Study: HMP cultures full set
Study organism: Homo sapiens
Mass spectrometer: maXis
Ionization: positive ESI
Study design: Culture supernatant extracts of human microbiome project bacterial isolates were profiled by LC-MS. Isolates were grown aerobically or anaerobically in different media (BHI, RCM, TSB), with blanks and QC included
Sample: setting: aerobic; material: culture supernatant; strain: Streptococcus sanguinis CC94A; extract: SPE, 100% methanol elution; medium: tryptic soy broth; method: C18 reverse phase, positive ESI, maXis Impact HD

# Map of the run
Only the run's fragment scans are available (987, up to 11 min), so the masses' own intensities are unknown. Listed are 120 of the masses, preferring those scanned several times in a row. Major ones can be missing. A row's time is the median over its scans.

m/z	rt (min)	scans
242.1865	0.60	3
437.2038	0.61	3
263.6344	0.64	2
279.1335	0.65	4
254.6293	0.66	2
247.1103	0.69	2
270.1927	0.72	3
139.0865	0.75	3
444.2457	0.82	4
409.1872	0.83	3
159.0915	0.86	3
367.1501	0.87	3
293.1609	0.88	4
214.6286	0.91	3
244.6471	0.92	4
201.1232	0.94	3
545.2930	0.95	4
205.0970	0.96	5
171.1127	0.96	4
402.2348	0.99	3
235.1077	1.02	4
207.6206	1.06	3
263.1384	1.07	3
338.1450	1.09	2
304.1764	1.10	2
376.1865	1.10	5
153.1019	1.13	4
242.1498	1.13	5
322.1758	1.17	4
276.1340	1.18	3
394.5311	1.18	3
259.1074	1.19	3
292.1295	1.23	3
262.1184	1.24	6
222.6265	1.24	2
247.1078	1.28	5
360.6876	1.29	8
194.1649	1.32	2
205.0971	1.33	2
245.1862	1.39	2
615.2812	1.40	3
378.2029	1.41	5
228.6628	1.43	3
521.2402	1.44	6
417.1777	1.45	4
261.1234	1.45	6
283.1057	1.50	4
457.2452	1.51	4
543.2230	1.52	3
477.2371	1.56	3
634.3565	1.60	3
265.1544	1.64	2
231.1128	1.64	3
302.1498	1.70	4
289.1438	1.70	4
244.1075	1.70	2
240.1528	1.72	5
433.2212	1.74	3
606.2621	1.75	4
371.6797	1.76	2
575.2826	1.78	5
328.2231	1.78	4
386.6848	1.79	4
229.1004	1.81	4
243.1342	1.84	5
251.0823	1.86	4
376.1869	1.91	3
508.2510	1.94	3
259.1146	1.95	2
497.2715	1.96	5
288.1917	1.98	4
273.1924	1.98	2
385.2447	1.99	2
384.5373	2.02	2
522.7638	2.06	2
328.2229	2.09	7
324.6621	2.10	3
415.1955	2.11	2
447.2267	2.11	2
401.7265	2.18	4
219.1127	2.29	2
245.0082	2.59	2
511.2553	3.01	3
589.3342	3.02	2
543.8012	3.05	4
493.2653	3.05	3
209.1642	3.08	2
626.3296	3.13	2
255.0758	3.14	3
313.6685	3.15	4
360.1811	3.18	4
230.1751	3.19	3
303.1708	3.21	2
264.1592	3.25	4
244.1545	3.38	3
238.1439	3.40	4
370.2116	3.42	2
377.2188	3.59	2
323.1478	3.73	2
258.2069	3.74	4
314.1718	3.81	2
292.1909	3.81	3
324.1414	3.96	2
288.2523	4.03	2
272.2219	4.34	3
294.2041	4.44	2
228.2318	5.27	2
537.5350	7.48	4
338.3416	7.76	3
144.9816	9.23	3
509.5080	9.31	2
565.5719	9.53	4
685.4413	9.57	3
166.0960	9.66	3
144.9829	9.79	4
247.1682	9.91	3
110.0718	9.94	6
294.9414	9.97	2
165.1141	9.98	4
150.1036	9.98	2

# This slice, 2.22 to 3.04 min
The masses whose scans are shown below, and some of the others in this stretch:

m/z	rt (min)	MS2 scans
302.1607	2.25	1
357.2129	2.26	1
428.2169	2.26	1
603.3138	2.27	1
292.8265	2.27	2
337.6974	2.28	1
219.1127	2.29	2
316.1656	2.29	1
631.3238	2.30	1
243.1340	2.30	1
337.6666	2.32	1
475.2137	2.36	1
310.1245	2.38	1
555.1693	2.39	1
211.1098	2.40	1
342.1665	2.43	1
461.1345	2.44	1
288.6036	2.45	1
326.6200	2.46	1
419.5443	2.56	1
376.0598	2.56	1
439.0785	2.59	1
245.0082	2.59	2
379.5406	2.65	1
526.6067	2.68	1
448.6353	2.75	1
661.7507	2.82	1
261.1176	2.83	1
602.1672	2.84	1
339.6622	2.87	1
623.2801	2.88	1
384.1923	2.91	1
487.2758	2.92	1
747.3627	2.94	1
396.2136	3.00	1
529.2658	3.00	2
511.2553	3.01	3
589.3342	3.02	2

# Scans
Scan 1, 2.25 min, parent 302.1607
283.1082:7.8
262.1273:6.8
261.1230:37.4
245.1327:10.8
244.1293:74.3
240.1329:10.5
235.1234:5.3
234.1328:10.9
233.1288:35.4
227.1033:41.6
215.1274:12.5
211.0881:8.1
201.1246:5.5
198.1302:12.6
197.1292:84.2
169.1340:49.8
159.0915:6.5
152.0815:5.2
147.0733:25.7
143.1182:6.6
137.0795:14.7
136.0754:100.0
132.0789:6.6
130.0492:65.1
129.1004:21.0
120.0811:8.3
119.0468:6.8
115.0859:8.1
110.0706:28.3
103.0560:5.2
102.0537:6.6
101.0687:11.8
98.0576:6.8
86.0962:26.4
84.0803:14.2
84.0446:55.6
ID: Low-mass fragments fit 169.1340 C9H17N2O+, 143.1182 C7H15N2O+, 130.0492 C5H8NO3+, 120.0811 C8H10N+, 115.0859 C5H11N2O+, 110.0706 C5H8N3+, 102.0537 C4H8NO2+, 86.0962 C5H12N+, 84.0803 C5H10N+, 84.0446 C4H6NO+. Possible markers: 110.0706 (histidine immonium), 86.0962 (leucine or isoleucine immonium), 84.0446 (glutamate or glutamine fragment).

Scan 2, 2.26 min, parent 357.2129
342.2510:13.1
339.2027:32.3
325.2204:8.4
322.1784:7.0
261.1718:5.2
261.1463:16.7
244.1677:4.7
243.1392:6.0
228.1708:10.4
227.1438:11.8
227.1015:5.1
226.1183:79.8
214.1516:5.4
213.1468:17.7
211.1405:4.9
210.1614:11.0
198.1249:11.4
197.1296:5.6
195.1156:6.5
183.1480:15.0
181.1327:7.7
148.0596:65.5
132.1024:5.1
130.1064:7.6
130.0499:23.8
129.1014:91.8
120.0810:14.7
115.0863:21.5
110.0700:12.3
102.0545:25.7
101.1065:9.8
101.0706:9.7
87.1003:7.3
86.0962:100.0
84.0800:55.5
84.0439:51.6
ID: Ion C16H29N4O5+, likely [M+H]+ of C16H28N4O5; structure open. Confidence 0.87.
Fragment ions:
84.0439 C4H6NO+
84.0800 C5H10N+
86.0962 C5H12N+
101.0706 C4H9N2O+
101.1065 C5H13N2+
102.0545 C4H8NO2+
110.0700 C5H8N3+
115.0863 C5H11N2O+
120.0810 C8H10N+
129.1014 C6H13N2O+
130.0499 C5H8NO3+
132.1024 C6H14NO2+
148.0596 C5H10NO4+
181.1327 C10H17N2O+ (loss of C6H12N2O4)
183.1480 C10H19N2O+ (loss of C6H10N2O4)
211.1405 C6H19N4O4+ (loss of C10H10O)
226.1183 C10H16N3O3+ (loss of C6H13NO2)
227.1015 C10H15N2O4+ (loss of C6H14N2O)
228.1708 C11H22N3O2+ (loss of C5H7NO3)
261.1463 C14H19N3O2+•
261.1718 C14H21N4O+
339.2027 C16H27N4O4+ (loss of H2O)

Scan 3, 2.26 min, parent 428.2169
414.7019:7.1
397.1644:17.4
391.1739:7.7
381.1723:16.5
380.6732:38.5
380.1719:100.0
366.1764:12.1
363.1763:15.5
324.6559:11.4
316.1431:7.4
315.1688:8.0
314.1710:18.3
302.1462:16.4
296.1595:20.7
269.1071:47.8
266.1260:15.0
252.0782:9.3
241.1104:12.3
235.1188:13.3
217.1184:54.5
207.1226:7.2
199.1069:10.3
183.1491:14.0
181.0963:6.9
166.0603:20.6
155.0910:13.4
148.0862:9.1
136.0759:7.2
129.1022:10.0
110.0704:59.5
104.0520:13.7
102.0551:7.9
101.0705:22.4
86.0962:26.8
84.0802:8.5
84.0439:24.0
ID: Low-mass fragments fit 148.0862 C8H10N3+, 136.0759 C8H10NO+, 110.0704 C5H8N3+, 102.0551 C4H8NO2+, 101.0705 C4H9N2O+, 86.0962 C5H12N+, 84.0802 C5H10N+, 84.0439 C4H6NO+. Possible markers: 110.0704 (histidine immonium), 86.0962 (leucine or isoleucine immonium), 84.0439 (glutamate or glutamine fragment).

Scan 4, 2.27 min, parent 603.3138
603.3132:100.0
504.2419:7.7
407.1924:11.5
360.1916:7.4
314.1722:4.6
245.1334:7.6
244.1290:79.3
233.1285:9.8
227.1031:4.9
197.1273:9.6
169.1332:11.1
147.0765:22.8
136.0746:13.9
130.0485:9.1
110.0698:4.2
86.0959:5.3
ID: Likely CC(C)C(N)C(=O)N1CCCC1C(=O)NC(Cc1ccc(O)cc1)C(=O)N1CCCC1C(=O)NC(CCC(N)=O)C(=O)O or a close isomer (C29H42N6O8, [M+H]+). Confidence 0.78.
Fragment ions:
86.0959 C5H12N+
136.0746 C8H10NO+
147.0765 C5H11N2O3+
169.1332 C9H17N2O+
197.1273 C10H17N2O2+
233.1285 C13H17N2O2+
244.1290 C10H18N3O4+
360.1916 C19H26N3O4+
407.1924 C19H27N4O6+ (loss of C10H16N2O2)
504.2419 C24H34N5O7+ (loss of C5H9NO)
603.3132 C29H43N6O8+ (precursor)

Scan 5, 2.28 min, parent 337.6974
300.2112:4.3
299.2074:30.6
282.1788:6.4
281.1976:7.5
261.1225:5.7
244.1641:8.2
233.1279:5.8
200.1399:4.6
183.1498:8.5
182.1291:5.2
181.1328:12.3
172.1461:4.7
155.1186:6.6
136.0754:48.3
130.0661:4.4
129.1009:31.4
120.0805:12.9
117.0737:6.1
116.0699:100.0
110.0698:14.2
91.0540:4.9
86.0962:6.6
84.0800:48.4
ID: Low-mass fragments fit 120.0805 C8H10N+, 116.0699 C5H10NO2+, 86.0962 C5H12N+, 84.0800 C5H10N+. Possible markers: 84.0800 (lysine or pipecolate immonium).

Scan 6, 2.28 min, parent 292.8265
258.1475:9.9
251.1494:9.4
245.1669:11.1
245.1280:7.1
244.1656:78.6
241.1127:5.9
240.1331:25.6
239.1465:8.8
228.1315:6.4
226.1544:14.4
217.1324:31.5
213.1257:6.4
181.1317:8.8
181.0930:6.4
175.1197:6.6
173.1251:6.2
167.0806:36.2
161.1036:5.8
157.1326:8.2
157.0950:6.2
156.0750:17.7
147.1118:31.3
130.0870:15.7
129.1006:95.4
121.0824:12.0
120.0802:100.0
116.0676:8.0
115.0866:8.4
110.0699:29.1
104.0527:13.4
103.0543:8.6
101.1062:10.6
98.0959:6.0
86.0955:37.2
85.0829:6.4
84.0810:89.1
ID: Low-mass fragments fit 86.0955 C5H12N+, 84.0810 C5H10N+. Possible markers: 86.0955 (leucine or isoleucine immonium), 84.0810 (lysine or pipecolate immonium).

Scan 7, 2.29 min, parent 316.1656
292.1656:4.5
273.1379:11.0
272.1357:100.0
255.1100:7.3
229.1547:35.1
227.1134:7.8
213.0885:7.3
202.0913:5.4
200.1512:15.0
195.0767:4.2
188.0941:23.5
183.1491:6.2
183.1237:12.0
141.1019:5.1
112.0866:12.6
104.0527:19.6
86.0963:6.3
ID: Ion formula probably C17H22N3O3+. Another ion of the same compound would help confirm this.

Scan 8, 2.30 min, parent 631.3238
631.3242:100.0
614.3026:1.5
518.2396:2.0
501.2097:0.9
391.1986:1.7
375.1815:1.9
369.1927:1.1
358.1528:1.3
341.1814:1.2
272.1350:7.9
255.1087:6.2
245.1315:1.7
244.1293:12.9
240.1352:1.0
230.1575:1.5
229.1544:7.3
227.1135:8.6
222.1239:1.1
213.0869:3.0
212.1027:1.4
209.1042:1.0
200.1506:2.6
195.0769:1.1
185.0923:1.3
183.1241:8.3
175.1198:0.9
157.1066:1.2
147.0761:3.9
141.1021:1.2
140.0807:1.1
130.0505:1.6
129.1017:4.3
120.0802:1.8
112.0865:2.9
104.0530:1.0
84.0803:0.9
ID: Ion C26H47N8O8S+, likely [M+H]+ of C26H46N8O8S; structure open. A better scan would help confirm this. Confidence 0.90.
Fragment ions:
84.0803 C5H10N+
104.0530 C4H10NS+
112.0865 C5H10N3+
120.0802 C8H10N+
129.1017 C6H13N2O+
130.0505 C5H8NO3+
140.0807 C6H10N3O+
141.1021 C7H13N2O+
147.0761 C5H11N2O3+
183.1241 C8H15N4O+
200.1506 C8H18N5O+
212.1027 C9H14N3O3+
222.1239 C11H16N3O2+
229.1544 C11H21N2O3+
501.2097 C20H33N6O7S+ (loss of C6H14N2O)
631.3242 C26H47N8O8S+ (precursor)

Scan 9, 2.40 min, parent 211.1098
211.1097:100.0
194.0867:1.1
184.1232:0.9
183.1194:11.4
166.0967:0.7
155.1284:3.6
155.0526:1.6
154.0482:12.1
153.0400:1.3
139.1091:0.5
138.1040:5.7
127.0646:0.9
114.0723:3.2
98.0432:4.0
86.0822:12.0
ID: Unknown.

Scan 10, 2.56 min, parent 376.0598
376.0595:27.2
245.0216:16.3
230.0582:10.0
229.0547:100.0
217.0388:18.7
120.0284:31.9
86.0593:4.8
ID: Tentative formulas, best first: C16H14N3O6S+ 0.77. The first would be C16H13N3O6S as [M+H]+. Under C16H14N3O6S+: peaks explained: 245.0216 C8H9N2O5S+, 120.0284 C3H6NO4+, 86.0593 C4H8NO+.

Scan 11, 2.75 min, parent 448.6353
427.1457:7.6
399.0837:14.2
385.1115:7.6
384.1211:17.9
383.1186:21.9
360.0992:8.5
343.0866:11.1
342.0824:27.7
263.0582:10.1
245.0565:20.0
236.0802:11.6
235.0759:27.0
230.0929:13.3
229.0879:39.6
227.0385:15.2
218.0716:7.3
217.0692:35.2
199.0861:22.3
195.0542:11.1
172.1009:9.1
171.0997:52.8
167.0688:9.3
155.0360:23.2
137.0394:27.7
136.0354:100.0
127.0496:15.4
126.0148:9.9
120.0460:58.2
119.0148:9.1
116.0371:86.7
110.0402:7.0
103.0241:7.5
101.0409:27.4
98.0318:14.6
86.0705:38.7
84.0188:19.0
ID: Low-mass fragments fit 127.0496 C5H7N2O2+, 86.0705 C3H8N3+.

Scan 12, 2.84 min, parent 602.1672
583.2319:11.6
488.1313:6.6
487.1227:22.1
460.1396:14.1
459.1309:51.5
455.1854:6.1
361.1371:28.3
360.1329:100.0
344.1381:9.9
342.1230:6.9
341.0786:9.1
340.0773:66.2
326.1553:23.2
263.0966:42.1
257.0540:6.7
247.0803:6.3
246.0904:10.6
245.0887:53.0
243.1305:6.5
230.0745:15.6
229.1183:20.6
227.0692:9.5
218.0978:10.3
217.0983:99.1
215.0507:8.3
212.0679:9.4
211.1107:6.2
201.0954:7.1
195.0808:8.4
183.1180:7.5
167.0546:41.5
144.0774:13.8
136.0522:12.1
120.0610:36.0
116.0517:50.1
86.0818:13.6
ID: Tentative formulas, best first: C27H33NNaO11S+ 0.18.

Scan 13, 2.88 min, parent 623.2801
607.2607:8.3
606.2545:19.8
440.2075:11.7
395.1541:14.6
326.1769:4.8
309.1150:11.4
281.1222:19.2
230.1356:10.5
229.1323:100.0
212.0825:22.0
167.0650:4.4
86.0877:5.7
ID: Tentative formulas, best first: C30H43N2O12+ 0.33. Precursor loses NH3 to 606.2545.

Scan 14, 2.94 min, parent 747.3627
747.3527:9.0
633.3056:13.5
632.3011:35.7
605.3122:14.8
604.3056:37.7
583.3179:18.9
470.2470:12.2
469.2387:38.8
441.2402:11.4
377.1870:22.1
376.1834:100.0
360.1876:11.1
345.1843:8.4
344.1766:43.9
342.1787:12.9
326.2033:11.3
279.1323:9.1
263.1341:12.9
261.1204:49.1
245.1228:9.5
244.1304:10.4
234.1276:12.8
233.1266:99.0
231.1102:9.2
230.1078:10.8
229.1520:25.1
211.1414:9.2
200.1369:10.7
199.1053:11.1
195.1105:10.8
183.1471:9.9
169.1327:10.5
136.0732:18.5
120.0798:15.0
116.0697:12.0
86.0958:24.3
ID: Low-mass fragments fit 120.0798 C8H10N+, 116.0697 C5H10NO2+, 86.0958 C5H12N+. Possible markers: 86.0958 (leucine or isoleucine immonium).

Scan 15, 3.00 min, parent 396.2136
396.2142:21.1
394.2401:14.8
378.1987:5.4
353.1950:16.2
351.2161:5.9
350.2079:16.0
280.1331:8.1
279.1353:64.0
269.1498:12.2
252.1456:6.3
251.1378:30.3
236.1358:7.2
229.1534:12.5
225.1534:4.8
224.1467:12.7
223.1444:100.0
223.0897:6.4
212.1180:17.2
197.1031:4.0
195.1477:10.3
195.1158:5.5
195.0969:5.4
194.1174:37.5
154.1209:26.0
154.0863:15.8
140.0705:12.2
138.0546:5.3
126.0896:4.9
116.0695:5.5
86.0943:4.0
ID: Ion C19H30N3O6+, likely [M+H]+ of C19H29N3O6; structure open. Confidence 0.73. Likely class: Carboxylic acids and derivatives.
Fragment ions:
116.0695 C5H10NO2+
138.0546 C7H8NO2+
140.0705 C7H10NO2+
154.0863 C8H12NO2+
194.1174 C11H16NO2+
195.0969 C6H15N2O5+
195.1158 C15H15+
195.1477 C11H19N2O+
212.1180 C13H14N3+
223.1444 C12H19N2O2+ (loss of C7H11NO4)
229.1534 C11H21N2O3+ (loss of C8H9NO3)
251.1378 C13H19N2O3+ (loss of C6H11NO3)
269.1498 C13H21N2O4+ (loss of C6H9NO2)
279.1353 C17H17N3O+•
280.1331 C18H18NO2+
350.2079 C18H28N3O4+ (loss of CH2O2)
396.2142 C19H30N3O6+ (precursor)

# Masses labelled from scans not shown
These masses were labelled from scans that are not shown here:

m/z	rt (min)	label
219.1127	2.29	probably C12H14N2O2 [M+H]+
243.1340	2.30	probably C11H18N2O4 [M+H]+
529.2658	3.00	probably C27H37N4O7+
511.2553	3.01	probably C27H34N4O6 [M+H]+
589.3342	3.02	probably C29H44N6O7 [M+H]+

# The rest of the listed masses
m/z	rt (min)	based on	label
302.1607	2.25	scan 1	unassigned
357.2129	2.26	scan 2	probably C16H28N4O5 [M+H]+
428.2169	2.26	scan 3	unassigned
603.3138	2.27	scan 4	likely CC(C)C(N)C(=O)N1CCCC1C(=O)NC(Cc1ccc(O)cc1)C(=O)N1CCCC1C(=O)NC(CCC(N)=O)C(=O)O or an isomer, C29H42N6O8 [M+H]+
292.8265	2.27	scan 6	unassigned
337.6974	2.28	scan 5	unassigned
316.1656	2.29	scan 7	tentatively C17H22N3O3+
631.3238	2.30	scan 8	probably C26H46N8O8S [M+H]+
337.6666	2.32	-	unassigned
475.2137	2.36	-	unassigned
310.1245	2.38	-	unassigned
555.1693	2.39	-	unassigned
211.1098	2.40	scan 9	unassigned
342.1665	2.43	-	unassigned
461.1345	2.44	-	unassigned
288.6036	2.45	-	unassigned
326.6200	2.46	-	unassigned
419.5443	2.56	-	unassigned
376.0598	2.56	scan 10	unassigned
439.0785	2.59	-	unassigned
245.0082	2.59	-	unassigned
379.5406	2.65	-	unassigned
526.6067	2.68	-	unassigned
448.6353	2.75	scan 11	unassigned
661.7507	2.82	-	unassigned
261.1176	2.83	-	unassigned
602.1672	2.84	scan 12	unassigned
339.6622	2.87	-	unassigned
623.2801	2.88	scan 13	unassigned
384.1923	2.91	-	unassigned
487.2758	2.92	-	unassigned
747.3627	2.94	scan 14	unassigned
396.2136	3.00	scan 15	probably C19H29N3O6 [M+H]+